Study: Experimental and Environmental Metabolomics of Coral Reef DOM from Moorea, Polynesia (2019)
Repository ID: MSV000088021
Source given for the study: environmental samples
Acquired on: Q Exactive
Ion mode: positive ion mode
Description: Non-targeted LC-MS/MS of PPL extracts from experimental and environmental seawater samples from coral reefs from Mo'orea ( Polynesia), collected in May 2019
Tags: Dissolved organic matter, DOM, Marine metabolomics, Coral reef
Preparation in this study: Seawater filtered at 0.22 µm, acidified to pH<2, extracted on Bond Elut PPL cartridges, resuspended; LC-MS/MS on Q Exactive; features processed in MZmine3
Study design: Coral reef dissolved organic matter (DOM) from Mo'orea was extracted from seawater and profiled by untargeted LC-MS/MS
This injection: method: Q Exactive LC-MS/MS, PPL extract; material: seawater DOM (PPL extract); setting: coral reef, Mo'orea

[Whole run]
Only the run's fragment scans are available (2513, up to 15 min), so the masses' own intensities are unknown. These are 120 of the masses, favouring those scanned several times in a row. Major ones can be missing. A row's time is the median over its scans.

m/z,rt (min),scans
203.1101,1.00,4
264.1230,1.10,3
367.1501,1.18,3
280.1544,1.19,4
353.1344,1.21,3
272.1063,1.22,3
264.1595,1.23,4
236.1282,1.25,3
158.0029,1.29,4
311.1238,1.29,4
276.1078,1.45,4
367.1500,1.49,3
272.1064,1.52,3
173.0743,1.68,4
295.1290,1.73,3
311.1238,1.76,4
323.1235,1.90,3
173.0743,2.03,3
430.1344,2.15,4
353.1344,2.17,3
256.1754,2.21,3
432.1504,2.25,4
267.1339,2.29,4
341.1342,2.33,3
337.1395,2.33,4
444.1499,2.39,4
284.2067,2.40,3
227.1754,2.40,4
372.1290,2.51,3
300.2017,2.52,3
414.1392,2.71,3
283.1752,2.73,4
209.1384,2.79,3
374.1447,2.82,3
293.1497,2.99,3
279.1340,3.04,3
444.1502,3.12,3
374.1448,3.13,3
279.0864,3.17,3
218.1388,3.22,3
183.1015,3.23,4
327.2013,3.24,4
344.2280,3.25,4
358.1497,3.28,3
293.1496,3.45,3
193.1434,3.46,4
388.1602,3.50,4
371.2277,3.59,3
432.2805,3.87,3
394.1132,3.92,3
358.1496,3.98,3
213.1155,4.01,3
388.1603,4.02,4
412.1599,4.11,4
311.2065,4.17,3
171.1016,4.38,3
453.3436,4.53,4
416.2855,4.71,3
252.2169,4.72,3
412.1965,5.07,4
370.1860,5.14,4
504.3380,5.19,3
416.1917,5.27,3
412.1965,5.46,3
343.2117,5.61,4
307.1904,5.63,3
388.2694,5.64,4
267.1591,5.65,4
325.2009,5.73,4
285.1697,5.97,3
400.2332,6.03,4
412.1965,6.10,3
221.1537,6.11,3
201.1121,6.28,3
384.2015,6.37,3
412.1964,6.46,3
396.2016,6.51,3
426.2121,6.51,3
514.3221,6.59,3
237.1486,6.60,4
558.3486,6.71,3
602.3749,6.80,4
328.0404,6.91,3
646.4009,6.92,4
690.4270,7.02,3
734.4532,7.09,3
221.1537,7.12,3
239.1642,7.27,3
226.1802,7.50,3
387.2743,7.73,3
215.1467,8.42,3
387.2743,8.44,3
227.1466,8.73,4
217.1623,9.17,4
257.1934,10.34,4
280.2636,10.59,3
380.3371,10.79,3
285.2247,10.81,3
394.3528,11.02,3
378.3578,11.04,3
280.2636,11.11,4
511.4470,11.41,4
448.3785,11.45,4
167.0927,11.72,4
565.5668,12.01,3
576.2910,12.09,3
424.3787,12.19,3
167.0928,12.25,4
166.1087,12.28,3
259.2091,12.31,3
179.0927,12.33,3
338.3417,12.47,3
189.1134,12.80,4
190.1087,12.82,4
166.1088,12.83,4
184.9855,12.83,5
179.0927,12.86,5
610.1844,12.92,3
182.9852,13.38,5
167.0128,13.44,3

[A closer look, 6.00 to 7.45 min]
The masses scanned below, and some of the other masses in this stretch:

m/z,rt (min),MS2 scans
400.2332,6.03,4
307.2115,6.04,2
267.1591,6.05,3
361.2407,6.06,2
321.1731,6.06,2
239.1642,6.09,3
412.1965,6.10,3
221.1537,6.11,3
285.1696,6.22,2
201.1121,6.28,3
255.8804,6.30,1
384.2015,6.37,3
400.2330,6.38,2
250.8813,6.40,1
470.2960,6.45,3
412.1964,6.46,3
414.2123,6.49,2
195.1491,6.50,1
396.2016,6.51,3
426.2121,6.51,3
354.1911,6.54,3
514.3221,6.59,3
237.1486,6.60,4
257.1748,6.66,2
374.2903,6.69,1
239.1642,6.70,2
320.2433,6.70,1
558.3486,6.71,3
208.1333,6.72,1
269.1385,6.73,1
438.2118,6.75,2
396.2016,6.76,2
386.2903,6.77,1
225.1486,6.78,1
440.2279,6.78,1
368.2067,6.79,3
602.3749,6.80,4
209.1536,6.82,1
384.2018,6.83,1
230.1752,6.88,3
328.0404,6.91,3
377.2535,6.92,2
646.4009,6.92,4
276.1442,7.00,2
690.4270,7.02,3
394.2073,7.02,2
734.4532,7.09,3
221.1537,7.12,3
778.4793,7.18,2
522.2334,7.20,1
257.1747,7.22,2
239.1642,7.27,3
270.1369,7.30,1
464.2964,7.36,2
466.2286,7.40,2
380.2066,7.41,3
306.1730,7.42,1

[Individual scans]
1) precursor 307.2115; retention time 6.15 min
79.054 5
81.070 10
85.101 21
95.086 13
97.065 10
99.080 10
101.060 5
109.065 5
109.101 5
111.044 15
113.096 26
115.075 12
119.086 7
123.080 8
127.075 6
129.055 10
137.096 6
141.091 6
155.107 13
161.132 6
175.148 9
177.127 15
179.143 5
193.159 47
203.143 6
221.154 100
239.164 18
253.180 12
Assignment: Composition C15H31O6+; not identified further. Another ion of the same compound would help confirm this. Confidence 0.95.
Peak formulas, by exact mass: 79.054 C6H7+; 81.070 C6H9+; 85.101 C6H13+; 95.086 C7H11+; 97.065 C6H9O+; 99.080 C6H11O+; 101.060 C5H9O2+; 109.065 C7H9O+; 109.101 C8H13+; 111.044 C6H7O2+; 113.096 C7H13O+ loss of C8H18O5; 115.075 C6H11O2+ loss of C9H20O4; 119.086 C9H11+; 123.080 C8H11O+; 127.075 C7H11O2+; 129.055 C6H9O3+; 137.096 C9H13O+; 141.091 C8H13O2+; 155.107 C9H15O2+; 161.132 C12H17+; 175.148 C13H19+; 177.127 C12H17O+; 179.143 C12H19O+; 193.159 C13H21O+; 203.143 C14H19O+; 221.154 C14H21O2+; 239.164 C14H23O3+; 253.180 C15H25O3+ loss of 3 H2O

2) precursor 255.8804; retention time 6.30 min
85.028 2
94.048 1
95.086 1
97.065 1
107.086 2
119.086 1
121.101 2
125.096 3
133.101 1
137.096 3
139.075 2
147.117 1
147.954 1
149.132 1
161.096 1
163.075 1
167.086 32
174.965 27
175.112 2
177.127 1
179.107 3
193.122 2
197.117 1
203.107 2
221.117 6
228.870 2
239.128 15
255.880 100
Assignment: No formula scored well. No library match.

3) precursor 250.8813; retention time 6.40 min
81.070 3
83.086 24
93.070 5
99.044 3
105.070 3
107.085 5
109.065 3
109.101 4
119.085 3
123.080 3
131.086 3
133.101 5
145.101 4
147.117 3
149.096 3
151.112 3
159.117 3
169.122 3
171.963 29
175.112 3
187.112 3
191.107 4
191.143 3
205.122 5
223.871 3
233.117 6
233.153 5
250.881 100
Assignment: No formula scored well. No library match.

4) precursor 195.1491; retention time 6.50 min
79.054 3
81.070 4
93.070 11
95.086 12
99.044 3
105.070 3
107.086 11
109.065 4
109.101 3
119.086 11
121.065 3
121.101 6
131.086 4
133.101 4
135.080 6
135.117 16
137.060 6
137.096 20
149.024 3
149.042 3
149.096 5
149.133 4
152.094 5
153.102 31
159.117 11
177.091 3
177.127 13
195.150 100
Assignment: Composition C11H19N2O+; not identified further. Confidence 0.99.
Peak formulas, by exact mass: 79.054 C6H7+ loss of C5H12N2O; 81.070 C6H9+ loss of C5H10N2O; 93.070 C7H9+ loss of C4H10N2O; 95.086 C7H11+ loss of C4H8N2O; 105.070 C8H9+ loss of C3H10N2O; 107.086 C8H11+ loss of C3H8N2O; 109.065 C7H9O+ loss of C4H10N2; 109.101 C8H13+ loss of C3H6N2O; 119.086 C9H11+ loss of C2H8N2O; 121.065 C8H9O+ loss of C3H10N2; 121.101 C9H13+ loss of C2H6N2O; 131.086 C10H11+; 133.101 C10H13+ loss of CH6N2O; 135.080 C9H11O+ loss of C2H8N2; 135.117 C10H15+ loss of CH4N2O; 137.096 C9H13O+ loss of C2H6N2; 149.096 C10H13O+ loss of CH6N2; 152.094 C8H12N2O+•; 153.102 C8H13N2O+ loss of C3H6; 195.150 precursor

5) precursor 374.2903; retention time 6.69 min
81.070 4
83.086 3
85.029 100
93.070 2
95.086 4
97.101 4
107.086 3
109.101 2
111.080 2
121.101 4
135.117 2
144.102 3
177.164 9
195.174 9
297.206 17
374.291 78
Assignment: Fragments are those of a acylcarnitine. Mass fits CAR 13:0;O, C20H39NO5, as [M+H]+.
Peak formulas, by exact mass: 85.029 C4H5O2+; 95.086 C7H11+; 97.101 C7H13+; 121.101 C9H13+; 177.164 C13H21+; 195.174 C13H23O+ loss of C7H17NO4; 297.206 C17H29O4+; 374.291 precursor

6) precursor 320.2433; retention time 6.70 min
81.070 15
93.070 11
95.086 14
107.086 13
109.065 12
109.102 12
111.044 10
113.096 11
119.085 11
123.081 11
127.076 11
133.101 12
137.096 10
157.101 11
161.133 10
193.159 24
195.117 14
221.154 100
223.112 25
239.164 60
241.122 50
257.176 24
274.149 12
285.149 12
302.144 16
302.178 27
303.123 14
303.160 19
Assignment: C16H34NO5+; most likely C16H30O5 as [M+NH4]+. No structure assigned. Confidence 0.92.
Peak formulas, by exact mass: 81.070 C6H9+; 93.070 C7H9+; 95.086 C7H11+; 107.086 C8H11+; 109.065 C7H9O+; 109.102 C8H13+; 111.044 C6H7O2+; 113.096 C7H13O+; 119.085 C9H11+; 123.081 C8H11O+; 127.076 C7H11O2+; 133.101 C10H13+; 137.096 C9H13O+; 157.101 C12H13+; 161.133 C12H17+; 193.159 C13H21O+; 221.154 C14H21O2+; 239.164 C14H23O3+; 257.176 C14H25O4+

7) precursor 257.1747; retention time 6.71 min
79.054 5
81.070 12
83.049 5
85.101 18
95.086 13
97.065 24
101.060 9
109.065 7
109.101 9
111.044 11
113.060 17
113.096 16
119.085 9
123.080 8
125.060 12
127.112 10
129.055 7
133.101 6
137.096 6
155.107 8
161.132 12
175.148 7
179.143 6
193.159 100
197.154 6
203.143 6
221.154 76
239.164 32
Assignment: Composition C14H25O4+; not identified further. Confidence 1.00.
Peak formulas, by exact mass: 79.054 C6H7+ loss of C8H18O4; 81.070 C6H9+ loss of C8H16O4; 83.049 C5H7O+ loss of C9H18O3; 85.101 C6H13+ loss of C8H12O4; 95.086 C7H11+ loss of C7H14O4; 97.065 C6H9O+ loss of C8H16O3; 101.060 C5H9O2+ loss of C9H16O2; 109.065 C7H9O+ loss of C7H16O3; 109.101 C8H13+ loss of C6H12O4; 111.044 C6H7O2+ loss of C8H18O2; 113.060 C6H9O2+ loss of C8H16O2; 113.096 C7H13O+ loss of C7H12O3; 119.085 C9H11+; 123.080 C8H11O+ loss of C6H14O3; 125.060 C7H9O2+ loss of C7H16O2; 127.112 C8H15O+ loss of C6H10O3; 129.055 C6H9O3+ loss of C8H16O; 133.101 C10H13+; 137.096 C9H13O+ loss of C5H12O3; 155.107 C9H15O2+ loss of C5H10O2; 161.132 C12H17+; 175.148 C13H19+; 179.143 C12H19O+ loss of C2H6O3; 193.159 C13H21O+ loss of CH2O2 + H2O; 197.154 C12H21O2+ loss of C2H4O2; 203.143 C14H19O+ loss of 3 H2O; 221.154 C14H21O2+ loss of 2 H2O; 239.164 C14H23O3+ loss of H2O

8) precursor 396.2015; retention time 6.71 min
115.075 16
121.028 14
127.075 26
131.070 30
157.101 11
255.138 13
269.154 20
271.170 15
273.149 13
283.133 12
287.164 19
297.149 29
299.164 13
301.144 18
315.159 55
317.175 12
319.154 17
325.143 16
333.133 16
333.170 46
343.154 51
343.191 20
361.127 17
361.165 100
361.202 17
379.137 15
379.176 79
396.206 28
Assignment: C20H30NO7+; most likely C20H26O7 as [M+NH4]+. No structure assigned. Confidence 0.96.
Peak formulas, by exact mass: 115.075 C6H11O2+; 121.028 C7H5O2+; 127.075 C7H11O2+; 131.070 C6H11O3+; 157.101 C12H13+; 255.138 C17H19O2+; 269.154 C18H21O2+; 271.170 C18H23O2+ loss of C2H7NO5; 273.149 C17H21O3+ loss of C3H9NO4; 283.133 C18H19O3+; 287.164 C18H23O3+ loss of C2H7NO4; 297.149 C19H21O3+; 299.164 C19H23O3+; 301.144 C18H21O4+; 315.159 C19H23O4+; 317.175 C19H25O4+ loss of CH5NO3; 319.154 C18H23O5+ loss of C2H7NO2; 325.143 C20H21O4+; 333.133 C18H21O6+; 333.170 C19H25O5+ loss of CH5NO2; 343.154 C20H23O5+ loss of 2 H2O + NH3; 361.165 C20H25O6+ loss of H2O + NH3; 379.176 C20H27O7+ loss of NH3; 396.206 precursor

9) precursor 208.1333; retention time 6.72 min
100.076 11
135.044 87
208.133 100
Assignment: Composition C12H18NO2+; not identified further. Confidence 1.00. Likely class: Benzene and substituted derivatives.
Peak formulas, by exact mass: 100.076 C5H10NO+ loss of C7H8O; 135.044 C8H7O2+ loss of C4H11N; 208.133 precursor

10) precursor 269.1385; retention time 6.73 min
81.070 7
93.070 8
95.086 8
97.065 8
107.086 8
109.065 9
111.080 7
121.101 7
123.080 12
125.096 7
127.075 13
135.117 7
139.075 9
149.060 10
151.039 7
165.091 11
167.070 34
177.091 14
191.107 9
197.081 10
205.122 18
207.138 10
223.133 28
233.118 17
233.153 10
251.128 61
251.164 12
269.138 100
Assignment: Composition C14H21O5+; not identified further. Confidence 1.00.
Peak formulas, by exact mass: 81.070 C6H9+ loss of C8H12O5; 93.070 C7H9+ loss of C7H12O5; 95.086 C7H11+ loss of C7H10O5; 97.065 C6H9O+ loss of C8H12O4; 107.086 C8H11+ loss of C6H10O5; 109.065 C7H9O+ loss of C7H12O4; 111.080 C7H11O+ loss of C7H10O4; 121.101 C9H13+ loss of C5H8O5; 123.080 C8H11O+ loss of C6H10O4; 125.096 C8H13O+ loss of C6H8O4; 127.075 C7H11O2+ loss of C7H10O3; 135.117 C10H15+ loss of C4H6O5; 139.075 C8H11O2+ loss of C6H10O3; 149.060 C9H9O2+ loss of C5H12O3; 151.039 C8H7O3+ loss of C6H14O2; 165.091 C10H13O2+ loss of C4H8O3; 167.070 C9H11O3+ loss of C5H10O2; 177.091 C11H13O2+ loss of C3H8O3; 191.107 C12H15O2+ loss of C2H6O3; 197.081 C10H13O4+ loss of C4H8O; 205.122 C13H17O2+ loss of CH2O2 + H2O; 207.138 C13H19O2+ loss of CH2O3; 223.133 C13H19O3+ loss of CH2O2; 233.118 C14H17O3+ loss of 2 H2O; 251.128 C14H19O4+ loss of H2O; 269.138 precursor

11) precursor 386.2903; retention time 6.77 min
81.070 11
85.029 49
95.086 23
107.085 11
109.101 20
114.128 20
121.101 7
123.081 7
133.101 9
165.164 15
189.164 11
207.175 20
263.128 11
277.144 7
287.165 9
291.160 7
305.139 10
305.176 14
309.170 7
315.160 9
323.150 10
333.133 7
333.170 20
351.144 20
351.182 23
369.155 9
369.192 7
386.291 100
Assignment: Composition C21H40NO5+; not identified further. Confidence 0.91.
Peak formulas, by exact mass: 81.070 C6H9+; 85.029 C4H5O2+; 95.086 C7H11+; 107.085 C8H11+; 109.101 C8H13+; 114.128 C7H16N+; 121.101 C9H13+; 123.081 C8H11O+; 133.101 C10H13+; 165.164 C12H21+; 189.164 C14H21+; 207.175 C14H23O+ loss of C7H17NO4; 386.291 precursor

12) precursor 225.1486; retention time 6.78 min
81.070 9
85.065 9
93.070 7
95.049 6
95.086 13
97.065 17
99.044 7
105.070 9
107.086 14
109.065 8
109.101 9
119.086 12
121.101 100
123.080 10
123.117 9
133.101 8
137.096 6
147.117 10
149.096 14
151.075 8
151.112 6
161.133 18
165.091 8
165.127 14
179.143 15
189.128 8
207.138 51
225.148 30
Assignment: C13H21O3+; most likely C13H20O3 as [M+H]+. No structure assigned. Confidence 0.92.
Peak formulas, by exact mass: 81.070 C6H9+ loss of C7H12O3; 85.065 C5H9O+ loss of C8H12O2; 93.070 C7H9+ loss of C6H12O3; 95.049 C6H7O+ loss of C7H14O2; 95.086 C7H11+ loss of C6H10O3; 97.065 C6H9O+ loss of C7H12O2; 99.044 C5H7O2+ loss of C8H14O; 105.070 C8H9+ loss of C5H12O3; 107.086 C8H11+ loss of C5H10O3; 109.065 C7H9O+ loss of C6H12O2; 109.101 C8H13+ loss of C5H8O3; 119.086 C9H11+ loss of C4H10O3; 121.101 C9H13+ loss of C4H8O3; 123.080 C8H11O+ loss of C5H10O2; 123.117 C9H15+ loss of C4H6O3; 133.101 C10H13+ loss of C3H8O3; 137.096 C9H13O+ loss of C4H8O2; 147.117 C11H15+ loss of C2H6O3; 149.096 C10H13O+ loss of C3H8O2; 151.075 C9H11O2+ loss of C4H10O; 151.112 C10H15O+ loss of C3H6O2; 161.133 C12H17+ loss of CH2O2 + H2O; 165.091 C10H13O2+ loss of C3H8O; 165.127 C11H17O+ loss of C2H4O2; 179.143 C12H19O+ loss of CH2O2; 189.128 C13H17O+ loss of 2 H2O; 207.138 C13H19O2+ loss of H2O; 225.148 precursor

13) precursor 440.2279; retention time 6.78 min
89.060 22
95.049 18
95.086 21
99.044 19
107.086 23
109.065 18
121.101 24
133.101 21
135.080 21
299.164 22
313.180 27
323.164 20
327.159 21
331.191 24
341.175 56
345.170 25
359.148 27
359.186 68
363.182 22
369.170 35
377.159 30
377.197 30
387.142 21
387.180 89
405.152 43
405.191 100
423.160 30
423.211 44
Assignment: C22H34NO8+; most likely C22H30O8 as [M+NH4]+. No structure assigned. Confidence 0.98.
Peak formulas, by exact mass: 89.060 C4H9O2+; 95.049 C6H7O+; 95.086 C7H11+; 99.044 C5H7O2+; 107.086 C8H11+; 109.065 C7H9O+; 121.101 C9H13+; 133.101 C10H13+; 135.080 C9H11O+; 299.164 C19H23O3+; 313.180 C20H25O3+; 323.164 C21H23O3+; 327.159 C20H23O4+; 331.191 C20H27O4+ loss of C2H7NO4; 341.175 C21H25O4+; 345.170 C20H25O5+; 359.148 C20H23O6+; 359.186 C21H27O5+; 369.170 C22H25O5+; 377.159 C20H25O7+; 377.197 C21H29O6+ loss of CH5NO2; 387.180 C22H27O6+ loss of 2 H2O + NH3; 405.191 C22H29O7+ loss of H2O + NH3

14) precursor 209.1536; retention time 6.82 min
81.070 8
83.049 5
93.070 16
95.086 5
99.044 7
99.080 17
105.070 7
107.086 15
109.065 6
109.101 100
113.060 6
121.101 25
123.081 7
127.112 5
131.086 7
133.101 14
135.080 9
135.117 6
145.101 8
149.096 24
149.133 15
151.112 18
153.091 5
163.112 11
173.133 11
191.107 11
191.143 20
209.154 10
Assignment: Composition C13H21O2+; not identified further. Confidence 1.00.
Peak formulas, by exact mass: 81.070 C6H9+ loss of C7H12O2; 83.049 C5H7O+ loss of C8H14O; 93.070 C7H9+ loss of C6H12O2; 95.086 C7H11+ loss of C6H10O2; 99.044 C5H7O2+ loss of C8H14; 99.080 C6H11O+ loss of C7H10O; 105.070 C8H9+ loss of C5H12O2; 107.086 C8H11+ loss of C5H10O2; 109.065 C7H9O+ loss of C6H12O; 109.101 C8H13+ loss of C5H8O2; 113.060 C6H9O2+ loss of C7H12; 121.101 C9H13+ loss of C4H8O2; 123.081 C8H11O+ loss of C5H10O; 127.112 C8H15O+ loss of C5H6O; 131.086 C10H11+; 133.101 C10H13+ loss of C3H8O2; 135.080 C9H11O+ loss of C4H10O; 135.117 C10H15+ loss of C3H6O2; 145.101 C11H13+; 149.096 C10H13O+ loss of C3H8O; 149.133 C11H17+ loss of C2H4O2; 151.112 C10H15O+ loss of C3H6O; 153.091 C9H13O2+ loss of C4H8; 163.112 C11H15O+ loss of C2H6O; 173.133 C13H17+ loss of 2 H2O; 191.143 C13H19O+ loss of H2O; 209.154 precursor

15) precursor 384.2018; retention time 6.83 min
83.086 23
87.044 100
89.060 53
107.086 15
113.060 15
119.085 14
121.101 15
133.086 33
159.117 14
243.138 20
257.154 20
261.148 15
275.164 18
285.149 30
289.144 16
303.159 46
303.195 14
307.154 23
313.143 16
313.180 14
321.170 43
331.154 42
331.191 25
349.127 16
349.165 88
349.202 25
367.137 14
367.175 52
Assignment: C19H30NO7+; most likely C19H26O7 as [M+NH4]+. No structure assigned. Confidence 0.99.
Peak formulas, by exact mass: 83.086 C6H11+; 87.044 C4H7O2+; 89.060 C4H9O2+; 107.086 C8H11+; 113.060 C6H9O2+; 119.085 C9H11+; 121.101 C9H13+; 133.086 C6H13O3+; 159.117 C12H15+; 243.138 C16H19O2+; 257.154 C17H21O2+; 261.148 C16H21O3+ loss of C3H9NO4; 275.164 C17H23O3+ loss of C2H7NO4; 285.149 C18H21O3+; 289.144 C17H21O4+; 303.159 C18H23O4+; 307.154 C17H23O5+ loss of C2H7NO2; 313.143 C19H21O4+; 321.170 C18H25O5+ loss of CH5NO2; 331.154 C19H23O5+ loss of 2 H2O + NH3; 349.165 C19H25O6+ loss of H2O + NH3; 367.175 C19H27O7+ loss of NH3

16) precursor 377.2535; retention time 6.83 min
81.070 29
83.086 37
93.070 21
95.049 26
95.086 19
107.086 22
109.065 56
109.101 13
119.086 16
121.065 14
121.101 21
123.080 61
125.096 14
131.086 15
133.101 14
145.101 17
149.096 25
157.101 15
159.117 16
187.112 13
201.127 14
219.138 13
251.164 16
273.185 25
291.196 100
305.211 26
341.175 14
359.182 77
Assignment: C19H37O7+; most likely C19H36O7 as [M+H]+. No structure assigned. Confidence 0.96. Likely class: Fatty Acyls.
Peak formulas, by exact mass: 81.070 C6H9+; 83.086 C6H11+; 93.070 C7H9+; 95.049 C6H7O+; 95.086 C7H11+; 107.086 C8H11+; 109.065 C7H9O+; 109.101 C8H13+; 119.086 C9H11+; 121.065 C8H9O+; 121.101 C9H13+; 123.080 C8H11O+; 125.096 C8H13O+; 131.086 C10H11+; 133.101 C10H13+; 145.101 C11H13+; 149.096 C10H13O+; 157.101 C12H13+; 159.117 C12H15+; 187.112 C13H15O+; 201.127 C14H17O+; 273.185 C18H25O2+; 291.196 C18H27O3+; 305.211 C19H29O3+

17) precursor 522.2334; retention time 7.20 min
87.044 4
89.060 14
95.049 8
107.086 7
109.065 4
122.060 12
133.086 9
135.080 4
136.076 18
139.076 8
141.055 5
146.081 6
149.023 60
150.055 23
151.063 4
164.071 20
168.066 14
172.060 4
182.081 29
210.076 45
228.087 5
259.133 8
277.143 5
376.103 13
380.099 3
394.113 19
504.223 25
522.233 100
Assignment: Ion formula probably C26H36NO10+. Confidence 0.77.
Peak formulas, by exact mass: 87.044 C4H7O2+; 89.060 C4H9O2+; 95.049 C6H7O+; 107.086 C8H11+; 109.065 C7H9O+; 122.060 C7H8NO+; 133.086 C6H13O3+; 135.080 C9H11O+; 136.076 C8H10NO+; 139.076 C8H11O2+; 141.055 C7H9O3+; 146.081 C6H12NO3+; 149.023 C8H5O3+; 150.055 C8H8NO2+; 164.071 C9H10NO2+; 168.066 C8H10NO3+; 172.060 C7H10NO4+; 182.081 C9H12NO3+; 210.076 C10H12NO4+; 228.087 C10H14NO5+; 259.133 C16H19O3+; 277.143 C16H21O4+; 376.103 C18H18NO8+ loss of C8H18O2; 380.099 C17H18NO9+ loss of C9H18O; 394.113 C18H20NO9+ loss of C8H16O; 504.223 C26H34NO9+ loss of H2O; 522.233 precursor

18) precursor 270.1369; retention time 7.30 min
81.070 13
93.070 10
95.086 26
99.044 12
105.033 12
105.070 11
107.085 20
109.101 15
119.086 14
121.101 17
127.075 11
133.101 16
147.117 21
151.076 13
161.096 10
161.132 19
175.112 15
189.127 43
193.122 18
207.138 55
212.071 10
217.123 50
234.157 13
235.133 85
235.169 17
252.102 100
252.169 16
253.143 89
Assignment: Low-mass fragments fit 161.132 C12H17+, 147.117 C11H15+, 133.101 C10H13+, 121.101 C9H13+, 119.086 C9H11+, 109.101 C8H13+, 107.085 C8H11+, 105.070 C8H9+, 95.086 C7H11+, 93.070 C7H9+, 81.070 C6H9+. No formula scored well. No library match.

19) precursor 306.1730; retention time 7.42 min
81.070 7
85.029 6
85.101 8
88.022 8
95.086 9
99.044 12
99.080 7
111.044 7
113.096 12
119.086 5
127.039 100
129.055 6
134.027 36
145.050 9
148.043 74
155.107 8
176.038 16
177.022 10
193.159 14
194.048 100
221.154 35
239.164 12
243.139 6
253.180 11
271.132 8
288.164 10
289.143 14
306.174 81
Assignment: Formula only (level 4): C14H27NO4S, [M+H]+.
Peak formulas, by exact mass: 81.070 C6H9+; 85.029 C4H5O2+; 85.101 C6H13+; 88.022 C3H6NS+; 95.086 C7H11+; 99.044 C5H7O2+; 99.080 C6H11O+; 111.044 C6H7O2+; 113.096 C7H13O+ loss of C7H15NO3S; 119.086 C9H11+; 127.039 C6H7O3+; 129.055 C6H9O3+ loss of C8H19NOS; 134.027 C4H8NO2S+ loss of C10H20O2; 145.050 C6H9O4+ loss of C8H19NS; 148.043 C5H10NO2S+ loss of C9H18O2; 155.107 C9H15O2+ loss of C5H13NO2S; 176.038 C6H10NO3S+ loss of C8H18O; 177.022 C6H9O4S+ loss of C8H19N; 193.159 C13H21O+; 194.048 C6H12NO4S+ loss of C8H16; 221.154 C14H21O2+; 239.164 C14H23O3+; 306.174 precursor

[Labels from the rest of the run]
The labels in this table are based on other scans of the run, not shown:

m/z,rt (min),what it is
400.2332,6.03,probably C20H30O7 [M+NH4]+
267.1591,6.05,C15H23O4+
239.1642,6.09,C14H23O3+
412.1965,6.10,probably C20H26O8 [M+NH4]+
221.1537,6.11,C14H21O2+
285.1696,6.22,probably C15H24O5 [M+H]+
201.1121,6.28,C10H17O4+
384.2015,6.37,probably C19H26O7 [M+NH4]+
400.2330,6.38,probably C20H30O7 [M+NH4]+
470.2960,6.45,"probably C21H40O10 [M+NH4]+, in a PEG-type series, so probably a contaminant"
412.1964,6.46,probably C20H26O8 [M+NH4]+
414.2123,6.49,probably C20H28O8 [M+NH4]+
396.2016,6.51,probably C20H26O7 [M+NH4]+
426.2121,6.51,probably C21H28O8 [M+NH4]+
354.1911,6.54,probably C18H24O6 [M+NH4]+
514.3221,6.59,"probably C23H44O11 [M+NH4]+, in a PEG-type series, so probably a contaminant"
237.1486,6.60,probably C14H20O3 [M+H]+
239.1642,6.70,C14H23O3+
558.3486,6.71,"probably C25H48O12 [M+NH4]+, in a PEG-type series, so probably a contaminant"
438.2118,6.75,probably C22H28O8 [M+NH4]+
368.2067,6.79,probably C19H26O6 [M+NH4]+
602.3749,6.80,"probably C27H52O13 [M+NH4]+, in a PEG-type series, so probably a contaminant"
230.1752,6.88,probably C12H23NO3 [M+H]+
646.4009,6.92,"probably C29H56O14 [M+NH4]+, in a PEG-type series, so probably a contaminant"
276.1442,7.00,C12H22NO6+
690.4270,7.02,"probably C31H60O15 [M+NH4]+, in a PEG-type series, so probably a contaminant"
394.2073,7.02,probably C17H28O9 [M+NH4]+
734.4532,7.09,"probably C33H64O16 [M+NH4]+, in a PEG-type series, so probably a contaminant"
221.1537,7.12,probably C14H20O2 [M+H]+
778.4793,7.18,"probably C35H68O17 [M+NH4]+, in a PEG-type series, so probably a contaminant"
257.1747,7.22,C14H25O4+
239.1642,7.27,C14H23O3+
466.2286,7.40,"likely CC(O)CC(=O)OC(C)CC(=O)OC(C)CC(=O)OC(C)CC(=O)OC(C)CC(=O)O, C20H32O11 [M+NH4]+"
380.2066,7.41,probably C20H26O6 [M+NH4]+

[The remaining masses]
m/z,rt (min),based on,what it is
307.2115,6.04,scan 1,probably C15H31O6+
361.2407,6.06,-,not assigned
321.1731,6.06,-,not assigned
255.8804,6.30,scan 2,not assigned
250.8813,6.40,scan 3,not assigned
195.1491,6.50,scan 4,C11H19N2O+
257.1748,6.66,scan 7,C14H25O4+
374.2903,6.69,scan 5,"CAR 13:0;O, C20H39NO5 [M+H]+"
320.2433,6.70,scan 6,probably C16H30O5 [M+NH4]+
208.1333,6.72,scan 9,C12H18NO2+
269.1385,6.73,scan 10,C14H21O5+
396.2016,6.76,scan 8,probably C20H26O7 [M+NH4]+
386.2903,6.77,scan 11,C21H40NO5+
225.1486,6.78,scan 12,probably C13H20O3 [M+H]+
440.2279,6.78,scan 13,probably C22H30O8 [M+NH4]+
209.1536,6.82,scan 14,C13H21O2+
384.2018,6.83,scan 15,probably C19H26O7 [M+NH4]+
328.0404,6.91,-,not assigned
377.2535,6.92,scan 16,probably C19H36O7 [M+H]+
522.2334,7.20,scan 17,tentatively C26H36NO10+
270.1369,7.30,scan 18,not assigned
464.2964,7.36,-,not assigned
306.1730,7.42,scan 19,probably C14H27NO4S [M+H]+